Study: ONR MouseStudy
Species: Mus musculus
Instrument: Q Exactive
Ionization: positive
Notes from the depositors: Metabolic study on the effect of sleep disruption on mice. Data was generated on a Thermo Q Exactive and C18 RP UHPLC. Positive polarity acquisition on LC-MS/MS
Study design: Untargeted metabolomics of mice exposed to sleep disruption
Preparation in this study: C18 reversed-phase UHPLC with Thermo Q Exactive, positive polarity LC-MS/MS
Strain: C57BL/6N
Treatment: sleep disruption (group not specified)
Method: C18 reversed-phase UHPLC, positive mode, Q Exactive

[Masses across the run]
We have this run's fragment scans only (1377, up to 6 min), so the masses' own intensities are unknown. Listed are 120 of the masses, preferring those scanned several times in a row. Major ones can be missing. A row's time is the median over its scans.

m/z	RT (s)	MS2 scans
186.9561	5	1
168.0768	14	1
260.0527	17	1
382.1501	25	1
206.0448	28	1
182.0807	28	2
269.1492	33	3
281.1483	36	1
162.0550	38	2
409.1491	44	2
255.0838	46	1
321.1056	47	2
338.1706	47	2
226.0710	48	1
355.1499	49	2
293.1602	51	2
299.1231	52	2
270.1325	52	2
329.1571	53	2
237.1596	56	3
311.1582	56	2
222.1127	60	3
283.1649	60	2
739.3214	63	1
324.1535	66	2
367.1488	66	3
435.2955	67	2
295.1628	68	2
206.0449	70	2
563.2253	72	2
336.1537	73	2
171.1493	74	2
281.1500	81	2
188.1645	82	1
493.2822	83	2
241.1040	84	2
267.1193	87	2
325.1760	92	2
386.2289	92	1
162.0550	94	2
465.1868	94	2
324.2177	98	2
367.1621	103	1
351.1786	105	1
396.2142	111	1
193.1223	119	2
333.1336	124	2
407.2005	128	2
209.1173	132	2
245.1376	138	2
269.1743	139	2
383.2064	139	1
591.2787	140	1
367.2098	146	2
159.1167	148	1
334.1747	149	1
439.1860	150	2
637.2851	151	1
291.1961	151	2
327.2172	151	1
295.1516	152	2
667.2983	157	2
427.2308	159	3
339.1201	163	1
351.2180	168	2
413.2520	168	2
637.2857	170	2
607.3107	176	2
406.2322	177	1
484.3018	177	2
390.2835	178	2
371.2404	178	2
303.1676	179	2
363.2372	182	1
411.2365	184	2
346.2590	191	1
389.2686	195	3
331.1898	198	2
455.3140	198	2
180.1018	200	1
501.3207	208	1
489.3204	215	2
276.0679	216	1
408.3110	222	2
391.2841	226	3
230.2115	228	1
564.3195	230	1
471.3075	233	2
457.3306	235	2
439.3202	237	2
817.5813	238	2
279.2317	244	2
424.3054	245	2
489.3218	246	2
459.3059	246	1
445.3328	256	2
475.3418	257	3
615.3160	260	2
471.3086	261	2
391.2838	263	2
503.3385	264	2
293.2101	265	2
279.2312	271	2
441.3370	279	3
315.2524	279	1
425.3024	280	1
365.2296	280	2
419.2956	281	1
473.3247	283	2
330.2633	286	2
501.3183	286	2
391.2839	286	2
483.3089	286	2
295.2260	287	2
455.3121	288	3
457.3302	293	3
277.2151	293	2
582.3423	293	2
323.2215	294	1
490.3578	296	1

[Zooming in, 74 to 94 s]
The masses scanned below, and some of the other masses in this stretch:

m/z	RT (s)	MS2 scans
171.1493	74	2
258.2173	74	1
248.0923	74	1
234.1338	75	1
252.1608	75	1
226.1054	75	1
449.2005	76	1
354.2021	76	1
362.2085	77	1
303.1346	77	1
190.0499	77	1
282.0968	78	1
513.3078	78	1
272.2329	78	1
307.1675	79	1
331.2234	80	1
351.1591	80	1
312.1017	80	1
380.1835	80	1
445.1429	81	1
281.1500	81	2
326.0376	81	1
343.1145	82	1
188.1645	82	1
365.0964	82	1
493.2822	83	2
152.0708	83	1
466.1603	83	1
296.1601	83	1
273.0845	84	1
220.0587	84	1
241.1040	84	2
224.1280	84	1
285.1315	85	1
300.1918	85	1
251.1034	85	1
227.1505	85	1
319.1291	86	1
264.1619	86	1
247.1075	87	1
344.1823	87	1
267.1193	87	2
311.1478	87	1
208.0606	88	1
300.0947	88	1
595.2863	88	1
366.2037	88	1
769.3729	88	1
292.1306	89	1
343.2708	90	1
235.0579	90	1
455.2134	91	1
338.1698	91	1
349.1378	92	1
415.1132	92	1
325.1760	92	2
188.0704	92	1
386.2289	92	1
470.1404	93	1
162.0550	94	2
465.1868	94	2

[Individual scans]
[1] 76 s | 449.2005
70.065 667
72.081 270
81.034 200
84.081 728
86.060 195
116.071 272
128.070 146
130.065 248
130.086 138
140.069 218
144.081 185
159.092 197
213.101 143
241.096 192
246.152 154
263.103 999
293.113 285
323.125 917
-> Low-mass fragments fit 144.081 C10H10N+, 130.065 C9H8N+, 116.071 C5H10NO2+, 86.060 C4H8NO+, 84.081 C5H10N+, 72.081 C4H10N+, 70.065 C4H8N+.

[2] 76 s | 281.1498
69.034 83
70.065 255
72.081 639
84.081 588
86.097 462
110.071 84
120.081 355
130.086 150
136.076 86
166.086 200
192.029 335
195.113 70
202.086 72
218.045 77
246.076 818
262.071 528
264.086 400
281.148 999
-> Likely formula C14H20N2O4 ([M+H]+, ion C14H21N2O4+). A better scan would help confirm this. Estimated probability 0.75.
Peak formulas, by exact mass: 69.034 C4H5O+; 70.065 C4H8N+; 72.081 C4H10N+; 84.081 C5H10N+; 86.097 C5H12N+; 120.081 C8H10N+; 130.086 C6H12NO2+; 136.076 C8H10NO+; 166.086 C9H12NO2+; 195.113 C10H15N2O2+ (C4H6O2 lost); 202.086 C12H12NO2+; 281.148 C14H21N2O4+ precursor

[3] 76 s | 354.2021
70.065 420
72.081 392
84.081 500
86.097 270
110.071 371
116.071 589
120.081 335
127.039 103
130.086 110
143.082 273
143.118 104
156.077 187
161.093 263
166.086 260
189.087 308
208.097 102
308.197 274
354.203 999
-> Likely formula C17H27N3O5 ([M+H]+, ion C17H28N3O5+). Estimated probability 0.70.
Peak formulas, by exact mass: 70.065 C4H8N+; 72.081 C4H10N+; 84.081 C5H10N+; 86.097 C5H12N+; 110.071 C5H8N3+; 116.071 C5H10NO2+; 120.081 C8H10N+; 127.039 C6H7O3+; 130.086 C6H12NO2+; 143.082 C6H11N2O2+; 143.118 C7H15N2O+; 156.077 C6H10N3O2+; 161.093 C6H13N2O3+; 166.086 C9H12NO2+; 189.087 C7H13N2O4+; 208.097 C11H14NO3+; 308.197 C16H26N3O3+ (CH2O2 lost); 354.203 C17H28N3O5+ precursor

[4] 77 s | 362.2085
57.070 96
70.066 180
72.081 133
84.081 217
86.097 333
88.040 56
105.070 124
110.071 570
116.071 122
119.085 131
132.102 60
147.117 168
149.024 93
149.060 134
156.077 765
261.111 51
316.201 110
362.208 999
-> Best ion formula, uncertain: C19H28N3O4+. Estimated probability 0.68.
Peak formulas, by exact mass: 57.070 C4H9+; 70.066 C4H8N+; 72.081 C4H10N+; 84.081 C5H10N+; 86.097 C5H12N+; 88.040 C3H6NO2+; 105.070 C8H9+; 110.071 C5H8N3+; 116.071 C5H10NO2+; 119.085 C9H11+; 132.102 C6H14NO2+; 147.117 C11H15+; 149.024 C8H5O3+; 149.060 C9H9O2+; 156.077 C6H10N3O2+; 261.111 C15H17O4+; 316.201 C18H26N3O2+ (CH2O2 lost); 362.208 C19H28N3O4+ precursor

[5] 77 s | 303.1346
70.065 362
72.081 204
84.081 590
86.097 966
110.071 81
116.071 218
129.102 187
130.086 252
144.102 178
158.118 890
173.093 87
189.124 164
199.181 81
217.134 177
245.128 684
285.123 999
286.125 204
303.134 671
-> Likely formula C16H18N2O4 ([M+H]+, ion C16H19N2O4+). A better scan would help confirm this. Estimated probability 0.74.
Peak formulas, by exact mass: 70.065 C4H8N+; 72.081 C4H10N+; 84.081 C5H10N+; 86.097 C5H12N+; 116.071 C5H10NO2+; 129.102 C6H13N2O+; 130.086 C6H12NO2+; 144.102 C7H14NO2+; 173.093 C7H13N2O3+; 217.134 C13H17N2O+ (C3H2O3 lost); 245.128 C14H17N2O2+ (C2H2O2 lost); 285.123 C16H17N2O3+ (H2O lost); 303.134 C16H19N2O4+ precursor

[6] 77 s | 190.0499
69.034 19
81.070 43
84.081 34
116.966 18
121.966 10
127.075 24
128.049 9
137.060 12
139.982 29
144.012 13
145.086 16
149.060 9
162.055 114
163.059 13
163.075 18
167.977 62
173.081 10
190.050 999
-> Likely formula C10H7NO3 ([M+H]+, ion C10H8NO3+).

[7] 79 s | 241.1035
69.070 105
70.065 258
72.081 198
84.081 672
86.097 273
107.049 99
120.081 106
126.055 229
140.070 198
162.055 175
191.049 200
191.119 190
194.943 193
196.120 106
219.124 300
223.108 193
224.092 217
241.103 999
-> Low-mass fragments fit 69.070 C5H9+.

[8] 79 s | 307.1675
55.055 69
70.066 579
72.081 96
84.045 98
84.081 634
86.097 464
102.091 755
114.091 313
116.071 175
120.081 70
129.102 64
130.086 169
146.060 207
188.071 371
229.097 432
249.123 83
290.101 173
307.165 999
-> Low-mass fragments fit 120.081 C8H10N+, 116.071 C5H10NO2+, 86.097 C5H12N+, 84.081 C5H10N+, 84.045 C4H6NO+, 72.081 C4H10N+, 70.066 C4H8N+, 55.055 C4H7+.

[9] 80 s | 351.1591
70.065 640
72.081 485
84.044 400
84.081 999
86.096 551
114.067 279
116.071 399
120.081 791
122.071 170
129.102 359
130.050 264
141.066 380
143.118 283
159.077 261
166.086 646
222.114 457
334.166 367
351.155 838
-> Low-mass fragments fit 141.066 C6H9N2O2+, 130.050 C5H8NO3+, 120.081 C8H10N+, 116.071 C5H10NO2+, 86.096 C5H12N+, 84.081 C5H10N+, 84.044 C4H6NO+, 72.081 C4H10N+, 70.065 C4H8N+.

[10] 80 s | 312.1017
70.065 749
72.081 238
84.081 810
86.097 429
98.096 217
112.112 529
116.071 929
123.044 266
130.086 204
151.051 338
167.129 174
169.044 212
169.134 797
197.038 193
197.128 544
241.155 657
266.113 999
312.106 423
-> Best ion formula, uncertain: C13H18N3O4S+. Estimated probability 0.66.
Peak formulas, by exact mass: 70.065 C4H8N+; 72.081 C4H10N+; 84.081 C5H10N+; 86.097 C5H12N+; 98.096 C6H12N+; 112.112 C7H14N+; 116.071 C5H10NO2+; 123.044 C7H7O2+; 130.086 C6H12NO2+; 151.051 C7H7N2O2+; 169.044 C7H9N2OS+; 197.038 C8H9N2O2S+; 197.128 C10H17N2O2+; 266.113 C12H16N3O4+ (CH2S lost)

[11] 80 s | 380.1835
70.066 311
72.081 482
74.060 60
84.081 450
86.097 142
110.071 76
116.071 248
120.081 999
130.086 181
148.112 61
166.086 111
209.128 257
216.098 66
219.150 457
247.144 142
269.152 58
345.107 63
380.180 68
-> [M+H]+ of C18H25N3O6; a weak lead is Val-Phe-Asp, CC(C)C(N)C(=O)NC(Cc1ccccc1)C(=O)NC(CC(=O)O)C(=O)O or something close to it. Estimated probability 0.57.
Peak formulas, by exact mass: 70.066 C4H8N+; 72.081 C4H10N+; 74.060 C3H8NO+; 84.081 C5H10N+; 86.097 C5H12N+; 110.071 C5H8N3+; 116.071 C5H10NO2+; 120.081 C8H10N+; 130.086 C6H12NO2+; 148.112 C10H14N+; 166.086 C9H12NO2+; 209.128 C11H17N2O2+; 216.098 C8H14N3O4+; 219.150 C13H19N2O+; 247.144 C14H19N2O2+; 380.180 C18H26N3O6+ precursor

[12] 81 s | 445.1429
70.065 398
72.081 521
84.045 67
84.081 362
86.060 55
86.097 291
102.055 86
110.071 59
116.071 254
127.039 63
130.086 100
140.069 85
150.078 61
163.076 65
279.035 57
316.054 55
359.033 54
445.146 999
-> Low-mass fragments fit 116.071 C5H10NO2+, 110.071 C5H8N3+, 102.055 C4H8NO2+, 86.097 C5H12N+, 86.060 C4H8NO+, 84.081 C5H10N+, 84.045 C4H6NO+, 72.081 C4H10N+, 70.065 C4H8N+. Formula candidates: C16H26N2NaO11+, score 0.08.

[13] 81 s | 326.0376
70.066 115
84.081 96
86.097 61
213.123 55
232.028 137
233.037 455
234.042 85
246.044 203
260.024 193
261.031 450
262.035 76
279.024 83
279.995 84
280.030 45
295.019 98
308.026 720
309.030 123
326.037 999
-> [M+H]+ of C11H11N5O3S2, probably Urothion, CSc1c(C(O)CO)sc2nc3nc(N)[nH]c(=O)c3nc12. Estimated probability 0.77. Class: Pteridines and derivatives.
Peak formulas, by exact mass: 70.066 C4H8N+; 232.028 C9H6N5OS+ (C2H6O2S lost); 246.044 C10H8N5OS+ (CH4O2S lost); 260.024 C10H6N5O2S+; 261.031 C10H7N5O2S+•; 279.024 C10H9N5OS2+•; 279.995 C9H6N5O2S2+ (C2H6O lost); 295.019 C10H9N5O2S2+•; 308.026 C11H10N5O2S2+ (H2O lost); 326.037 C11H12N5O3S2+ precursor
Possible structures for C11H11N5O3S2 [M+H]+ (probability): Urothion, CSc1c(C(O)CO)sc2nc3nc(N)[nH]c(=O)c3nc12 (0.77); none of these (0.23)

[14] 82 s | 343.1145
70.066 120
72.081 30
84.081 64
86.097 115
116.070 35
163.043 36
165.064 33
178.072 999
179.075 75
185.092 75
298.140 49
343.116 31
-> Low-mass fragments fit 86.097 C5H12N+, 84.081 C5H10N+, 70.066 C4H8N+. Formula candidates: C15H23N2O3S2+, score 0.15.

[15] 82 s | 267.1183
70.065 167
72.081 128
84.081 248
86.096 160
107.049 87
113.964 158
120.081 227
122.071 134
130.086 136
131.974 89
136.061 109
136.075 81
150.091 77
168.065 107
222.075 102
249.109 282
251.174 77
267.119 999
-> Losses from the precursor: H2O to 249.109. Formula candidates: C9H19N2O7+, score 0.64. Top candidate: [M+H]+ of C9H18N2O7. Under C9H19N2O7+: assigned product ions: 249.109 C9H17N2O6+, 168.065 C8H10NO3+, 136.075 C8H10NO+, 136.061 C4H10NO4+, 130.086 C6H12NO2+, 120.081 C8H10N+, 107.049 C7H7O+, 86.096 C5H12N+, 84.081 C5H10N+, 72.081 C4H10N+, 70.065 C4H8N+.

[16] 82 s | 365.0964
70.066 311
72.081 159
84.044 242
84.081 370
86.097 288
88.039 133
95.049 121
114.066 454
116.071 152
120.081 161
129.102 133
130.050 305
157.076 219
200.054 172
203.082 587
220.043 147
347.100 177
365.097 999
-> Low-mass fragments fit 157.076 C10H9N2+, 130.050 C5H8NO3+, 120.081 C8H10N+, 116.071 C5H10NO2+, 88.039 C3H6NO2+, 86.097 C5H12N+, 84.081 C5H10N+, 84.044 C4H6NO+, 72.081 C4H10N+, 70.066 C4H8N+. Formula candidates: C10H18N6O7P+, score 0.09.

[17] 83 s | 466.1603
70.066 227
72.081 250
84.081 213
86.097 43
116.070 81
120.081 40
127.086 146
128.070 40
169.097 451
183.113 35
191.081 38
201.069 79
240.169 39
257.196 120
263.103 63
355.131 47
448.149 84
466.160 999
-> Losses from the precursor: H2O to 448.149. Formula candidates: C24H24N3O7+, score 0.60. Top candidate: [M+H]+ of C24H23N3O7. Under C24H24N3O7+: fragment formulas: 448.149 C24H22N3O6+, 263.103 C13H15N2O4+, 201.069 C16H9+, 191.081 C10H11N2O2+, 183.113 C9H15N2O2+, 169.097 C8H13N2O2+, 128.070 C6H10NO2+, 127.086 C6H11N2O+, 120.081 C8H10N+, 116.070 C5H10NO2+, 86.097 C5H12N+, 84.081 C5H10N+, 72.081 C4H10N+, 70.066 C4H8N+.

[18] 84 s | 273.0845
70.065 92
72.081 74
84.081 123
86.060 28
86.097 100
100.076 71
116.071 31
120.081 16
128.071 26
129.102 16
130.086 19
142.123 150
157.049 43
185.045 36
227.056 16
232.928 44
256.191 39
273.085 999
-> The ion is C12H14N2NaO4+. This ion alone may not settle the call. Estimated probability 0.90.
Peak formulas, by exact mass: 70.065 C4H8N+; 72.081 C4H10N+; 84.081 C5H10N+; 86.060 C4H8NO+; 100.076 C5H10NO+; 116.071 C5H10NO2+; 120.081 C8H10N+; 128.071 C6H10NO2+; 130.086 C6H12NO2+; 157.049 C7H9O4+; 185.045 C9H8NNaO2+•; 227.056 C11H10NNaO3+•; 273.085 C12H14N2NaO4+ precursor

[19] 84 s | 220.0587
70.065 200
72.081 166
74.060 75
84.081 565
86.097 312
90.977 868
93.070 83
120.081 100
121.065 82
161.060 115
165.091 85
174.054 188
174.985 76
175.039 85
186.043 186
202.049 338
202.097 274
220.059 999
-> Losses from the precursor: H2O to 202.049, CH2O2 to 174.054. Low-mass fragments fit 120.081 C8H10N+, 93.070 C7H9+, 84.081 C5H10N+, 74.060 C3H8NO+, 70.065 C4H8N+.

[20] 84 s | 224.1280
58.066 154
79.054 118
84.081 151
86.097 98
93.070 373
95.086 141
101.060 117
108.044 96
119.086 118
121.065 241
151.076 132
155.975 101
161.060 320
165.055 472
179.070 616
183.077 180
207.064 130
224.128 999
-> Best ion formula, uncertain: C12H18NO3+. Estimated probability 0.54.
Peak formulas, by exact mass: 58.066 C3H8N+; 79.054 C6H7+; 84.081 C5H10N+; 86.097 C5H12N+; 93.070 C7H9+; 95.086 C7H11+; 101.060 C5H9O2+; 108.044 C6H6NO+; 119.086 C9H11+; 121.065 C8H9O+; 151.076 C9H11O2+ (C3H7NO lost); 161.060 C10H9O2+; 165.055 C9H9O3+ (C3H9N lost); 179.070 C10H11O3+ (C2H7N lost); 224.128 C12H18NO3+ precursor

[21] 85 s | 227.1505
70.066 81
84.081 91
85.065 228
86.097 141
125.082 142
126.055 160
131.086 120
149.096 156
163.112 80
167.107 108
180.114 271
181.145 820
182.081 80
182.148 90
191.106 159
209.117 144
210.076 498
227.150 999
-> Best ion formula, uncertain: C10H19N4O2+. Estimated probability 0.54.
Peak formulas, by exact mass: 70.066 C4H8N+; 84.081 C5H10N+; 85.065 C5H9O+; 86.097 C5H12N+; 125.082 C5H9N4+; 126.055 C6H8NO2+; 180.114 C9H14N3O+ (CH5NO lost); 181.145 C9H17N4+ (CH2O2 lost); 191.106 C10H13N3O+•; 209.117 C10H15N3O2+•; 227.150 C10H19N4O2+ precursor

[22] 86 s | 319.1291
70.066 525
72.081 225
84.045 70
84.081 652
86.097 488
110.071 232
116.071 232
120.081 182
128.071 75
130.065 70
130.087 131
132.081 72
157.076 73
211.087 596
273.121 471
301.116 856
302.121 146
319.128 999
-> Likely formula C16H18N2O5 ([M+H]+, ion C16H19N2O5+). A better scan would help confirm this. Estimated probability 0.75.
Peak formulas, by exact mass: 70.066 C4H8N+; 72.081 C4H10N+; 84.045 C4H6NO+; 84.081 C5H10N+; 86.097 C5H12N+; 116.071 C5H10NO2+; 120.081 C8H10N+; 128.071 C6H10NO2+; 130.065 C9H8N+; 130.087 C6H12NO2+; 132.081 C9H10N+; 157.076 C10H9N2+; 211.087 C13H11N2O+; 301.116 C16H17N2O4+ (H2O lost); 319.128 C16H19N2O5+ precursor
Possible structures for C16H18N2O5 [M+H]+ (probability): 1-(9H-pyrido[3,4-b]indol-1-yl)pentane-1,2,3,4,5-pentol, OCC(O)C(O)C(O)C(O)c1nccc2c1[nH]c1ccccc12 (in silico) (0.08); OCc1cc2c([nH]c3ccccc32)c(C(O)C(O)C(O)CO)n1 (0.04); 1-(1H-perimidin-2-yl)pentane-1,2,3,4,5-pentol, OCC(O)C(O)C(O)C(O)C1=Nc2cccc3cccc(c23)N1 (0.03); none of these (0.85)

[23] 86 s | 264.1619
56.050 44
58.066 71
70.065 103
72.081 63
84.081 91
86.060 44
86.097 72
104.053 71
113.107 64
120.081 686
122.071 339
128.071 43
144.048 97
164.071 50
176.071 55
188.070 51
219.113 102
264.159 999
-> Likely formula C15H21NO3 ([M+H]+, ion C15H22NO3+). Estimated probability 0.75.
Peak formulas, by exact mass: 56.050 C3H6N+; 58.066 C3H8N+; 70.065 C4H8N+; 72.081 C4H10N+; 84.081 C5H10N+; 86.060 C4H8NO+; 86.097 C5H12N+; 120.081 C8H10N+; 128.071 C6H10NO2+; 164.071 C9H10NO2+; 176.071 C10H10NO2+ (C5H12O lost); 264.159 C15H22NO3+ precursor

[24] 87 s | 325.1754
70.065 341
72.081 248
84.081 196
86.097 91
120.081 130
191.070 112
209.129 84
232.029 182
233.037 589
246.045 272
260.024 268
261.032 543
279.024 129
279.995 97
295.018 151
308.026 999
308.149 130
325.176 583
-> Best ion formula, uncertain: C16H25N2O5+. The call may need more than this one scan. Much of the strong signal is not assigned to this ion.

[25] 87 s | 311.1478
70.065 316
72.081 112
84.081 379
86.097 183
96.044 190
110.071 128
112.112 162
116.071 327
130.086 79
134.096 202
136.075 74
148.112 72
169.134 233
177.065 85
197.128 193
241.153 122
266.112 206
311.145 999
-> Low-mass fragments fit 148.112 C10H14N+, 134.096 C9H12N+, 116.071 C5H10NO2+, 112.112 C7H14N+, 86.097 C5H12N+, 84.081 C5H10N+, 72.081 C4H10N+, 70.065 C4H8N+.

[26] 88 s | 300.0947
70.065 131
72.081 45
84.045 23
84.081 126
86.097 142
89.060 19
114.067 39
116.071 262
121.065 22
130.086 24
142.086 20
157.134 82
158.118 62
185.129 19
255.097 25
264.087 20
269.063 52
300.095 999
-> Low-mass fragments fit 116.071 C5H10NO2+, 89.060 C4H9O2+, 86.097 C5H12N+, 84.081 C5H10N+, 84.045 C4H6NO+, 72.081 C4H10N+, 70.065 C4H8N+.

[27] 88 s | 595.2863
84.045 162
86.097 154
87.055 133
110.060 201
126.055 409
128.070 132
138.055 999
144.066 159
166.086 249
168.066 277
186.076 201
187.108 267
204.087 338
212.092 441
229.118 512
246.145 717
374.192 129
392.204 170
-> Likely formula C24H42N4O13 ([M+H]+, ion C24H43N4O13+). Estimated probability 0.82.
Peak formulas, by exact mass: 84.045 C4H6NO+; 86.097 C5H12N+; 87.055 C3H7N2O+; 110.060 C6H8NO+; 126.055 C6H8NO2+; 128.070 C6H10NO2+; 138.055 C7H8NO2+; 144.066 C6H10NO3+; 166.086 C9H12NO2+; 168.066 C8H10NO3+; 186.076 C8H12NO4+; 187.108 C8H15N2O3+; 204.087 C8H14NO5+; 212.092 C10H14NO4+; 229.118 C10H17N2O4+; 246.145 C10H20N3O4+; 374.192 C16H28N3O7+

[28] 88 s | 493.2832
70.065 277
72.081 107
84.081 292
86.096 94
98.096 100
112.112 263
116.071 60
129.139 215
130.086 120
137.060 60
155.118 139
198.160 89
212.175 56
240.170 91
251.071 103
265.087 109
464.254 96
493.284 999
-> [M+H]+ of C28H36N4O4; a weak lead is O=C1C2c3cc(ccc3OC2c2ccc(O)cc2)C2CC(O)=NCCCN1CCCCNCCCN2 or something close to it. Estimated probability 0.52.
Peak formulas, by exact mass: 70.065 C4H8N+; 72.081 C4H10N+; 84.081 C5H10N+; 86.096 C5H12N+; 98.096 C6H12N+; 112.112 C7H14N+; 116.071 C5H10NO2+; 129.139 C7H17N2+; 130.086 C6H12NO2+; 137.060 C8H9O2+; 155.118 C8H15N2O+; 198.160 C10H20N3O+; 212.175 C11H22N3O+; 240.170 C12H22N3O2+; 251.071 C16H11O3+; 265.087 C17H13O3+; 464.254 C27H34N3O4+ (CH3N lost); 493.284 C28H37N4O4+ precursor
Possible structures for C28H36N4O4 [M+H]+ (probability): O=C1C2c3cc(ccc3OC2c2ccc(O)cc2)C2CC(O)=NCCCN1CCCCNCCCN2 (0.41); O=C1CC2NCCCNCCCCN(CCCN1)C(=O)C=Cc1ccc(O)c(c1)Oc1ccc2cc1 (0.09); O=C1CC2NCCCNCCCCN(CCCN1)C(=O)C1c3c(cccc32)OC1c1ccc(O)cc1 (0.06); none of these (0.44)

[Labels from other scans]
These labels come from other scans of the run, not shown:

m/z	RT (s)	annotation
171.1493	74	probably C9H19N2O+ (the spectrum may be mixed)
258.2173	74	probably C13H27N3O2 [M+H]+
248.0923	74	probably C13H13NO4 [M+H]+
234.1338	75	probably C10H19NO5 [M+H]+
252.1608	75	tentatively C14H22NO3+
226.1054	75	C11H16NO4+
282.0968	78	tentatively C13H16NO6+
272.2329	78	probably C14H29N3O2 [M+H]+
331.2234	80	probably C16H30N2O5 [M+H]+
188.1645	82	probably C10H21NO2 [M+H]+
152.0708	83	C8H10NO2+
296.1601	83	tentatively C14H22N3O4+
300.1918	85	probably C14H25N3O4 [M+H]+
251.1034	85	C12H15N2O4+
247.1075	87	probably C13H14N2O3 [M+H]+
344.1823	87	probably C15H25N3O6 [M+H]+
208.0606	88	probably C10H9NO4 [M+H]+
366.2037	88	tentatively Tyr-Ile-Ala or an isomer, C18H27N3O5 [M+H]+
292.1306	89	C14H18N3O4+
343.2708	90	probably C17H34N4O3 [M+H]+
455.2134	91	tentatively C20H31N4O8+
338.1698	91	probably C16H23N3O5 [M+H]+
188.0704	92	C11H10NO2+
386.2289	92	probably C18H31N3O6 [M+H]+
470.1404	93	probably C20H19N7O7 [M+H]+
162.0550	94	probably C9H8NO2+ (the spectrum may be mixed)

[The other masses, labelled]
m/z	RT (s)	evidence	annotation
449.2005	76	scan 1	unlabelled
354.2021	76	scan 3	probably C17H27N3O5 [M+H]+
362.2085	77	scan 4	tentatively C19H28N3O4+
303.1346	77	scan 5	probably C16H18N2O4 [M+H]+
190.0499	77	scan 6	probably C10H7NO3 [M+H]+
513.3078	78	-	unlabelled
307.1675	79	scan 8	unlabelled
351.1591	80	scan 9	unlabelled
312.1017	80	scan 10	tentatively C13H18N3O4S+
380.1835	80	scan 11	tentatively Val-Phe-Asp or an isomer, C18H25N3O6 [M+H]+
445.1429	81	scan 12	unlabelled
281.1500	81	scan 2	probably C14H20N2O4 [M+H]+
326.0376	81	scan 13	likely Urothion, C11H11N5O3S2 [M+H]+
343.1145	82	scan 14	unlabelled
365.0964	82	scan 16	unlabelled
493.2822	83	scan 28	tentatively O=C1C2c3cc(ccc3OC2c2ccc(O)cc2)C2CC(O)=NCCCN1CCCCNCCCN2 or an isomer, C28H36N4O4 [M+H]+
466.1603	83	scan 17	unlabelled
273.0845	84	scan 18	probably C12H14N2NaO4+
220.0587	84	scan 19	unlabelled
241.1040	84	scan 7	unlabelled
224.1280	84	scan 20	tentatively C12H18NO3+
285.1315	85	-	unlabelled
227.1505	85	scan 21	tentatively C10H19N4O2+
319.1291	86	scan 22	probably C16H18N2O5 [M+H]+
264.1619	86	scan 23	probably C15H21NO3 [M+H]+
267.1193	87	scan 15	unlabelled
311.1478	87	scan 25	unlabelled
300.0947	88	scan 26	unlabelled
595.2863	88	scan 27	probably C24H42N4O13 [M+H]+
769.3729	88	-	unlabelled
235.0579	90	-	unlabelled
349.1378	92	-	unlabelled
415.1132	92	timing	probably [2M+H]+ of the molecule that gives 208.0606 (C10H9NO4)
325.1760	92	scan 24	tentatively C16H25N2O5+ (the spectrum may be mixed)
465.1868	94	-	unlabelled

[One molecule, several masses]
- At 88 s, 2 masses probably come from one molecule, C10H9NO4: 208.0606 [M+H]+ and 415.1132 [2M+H]+.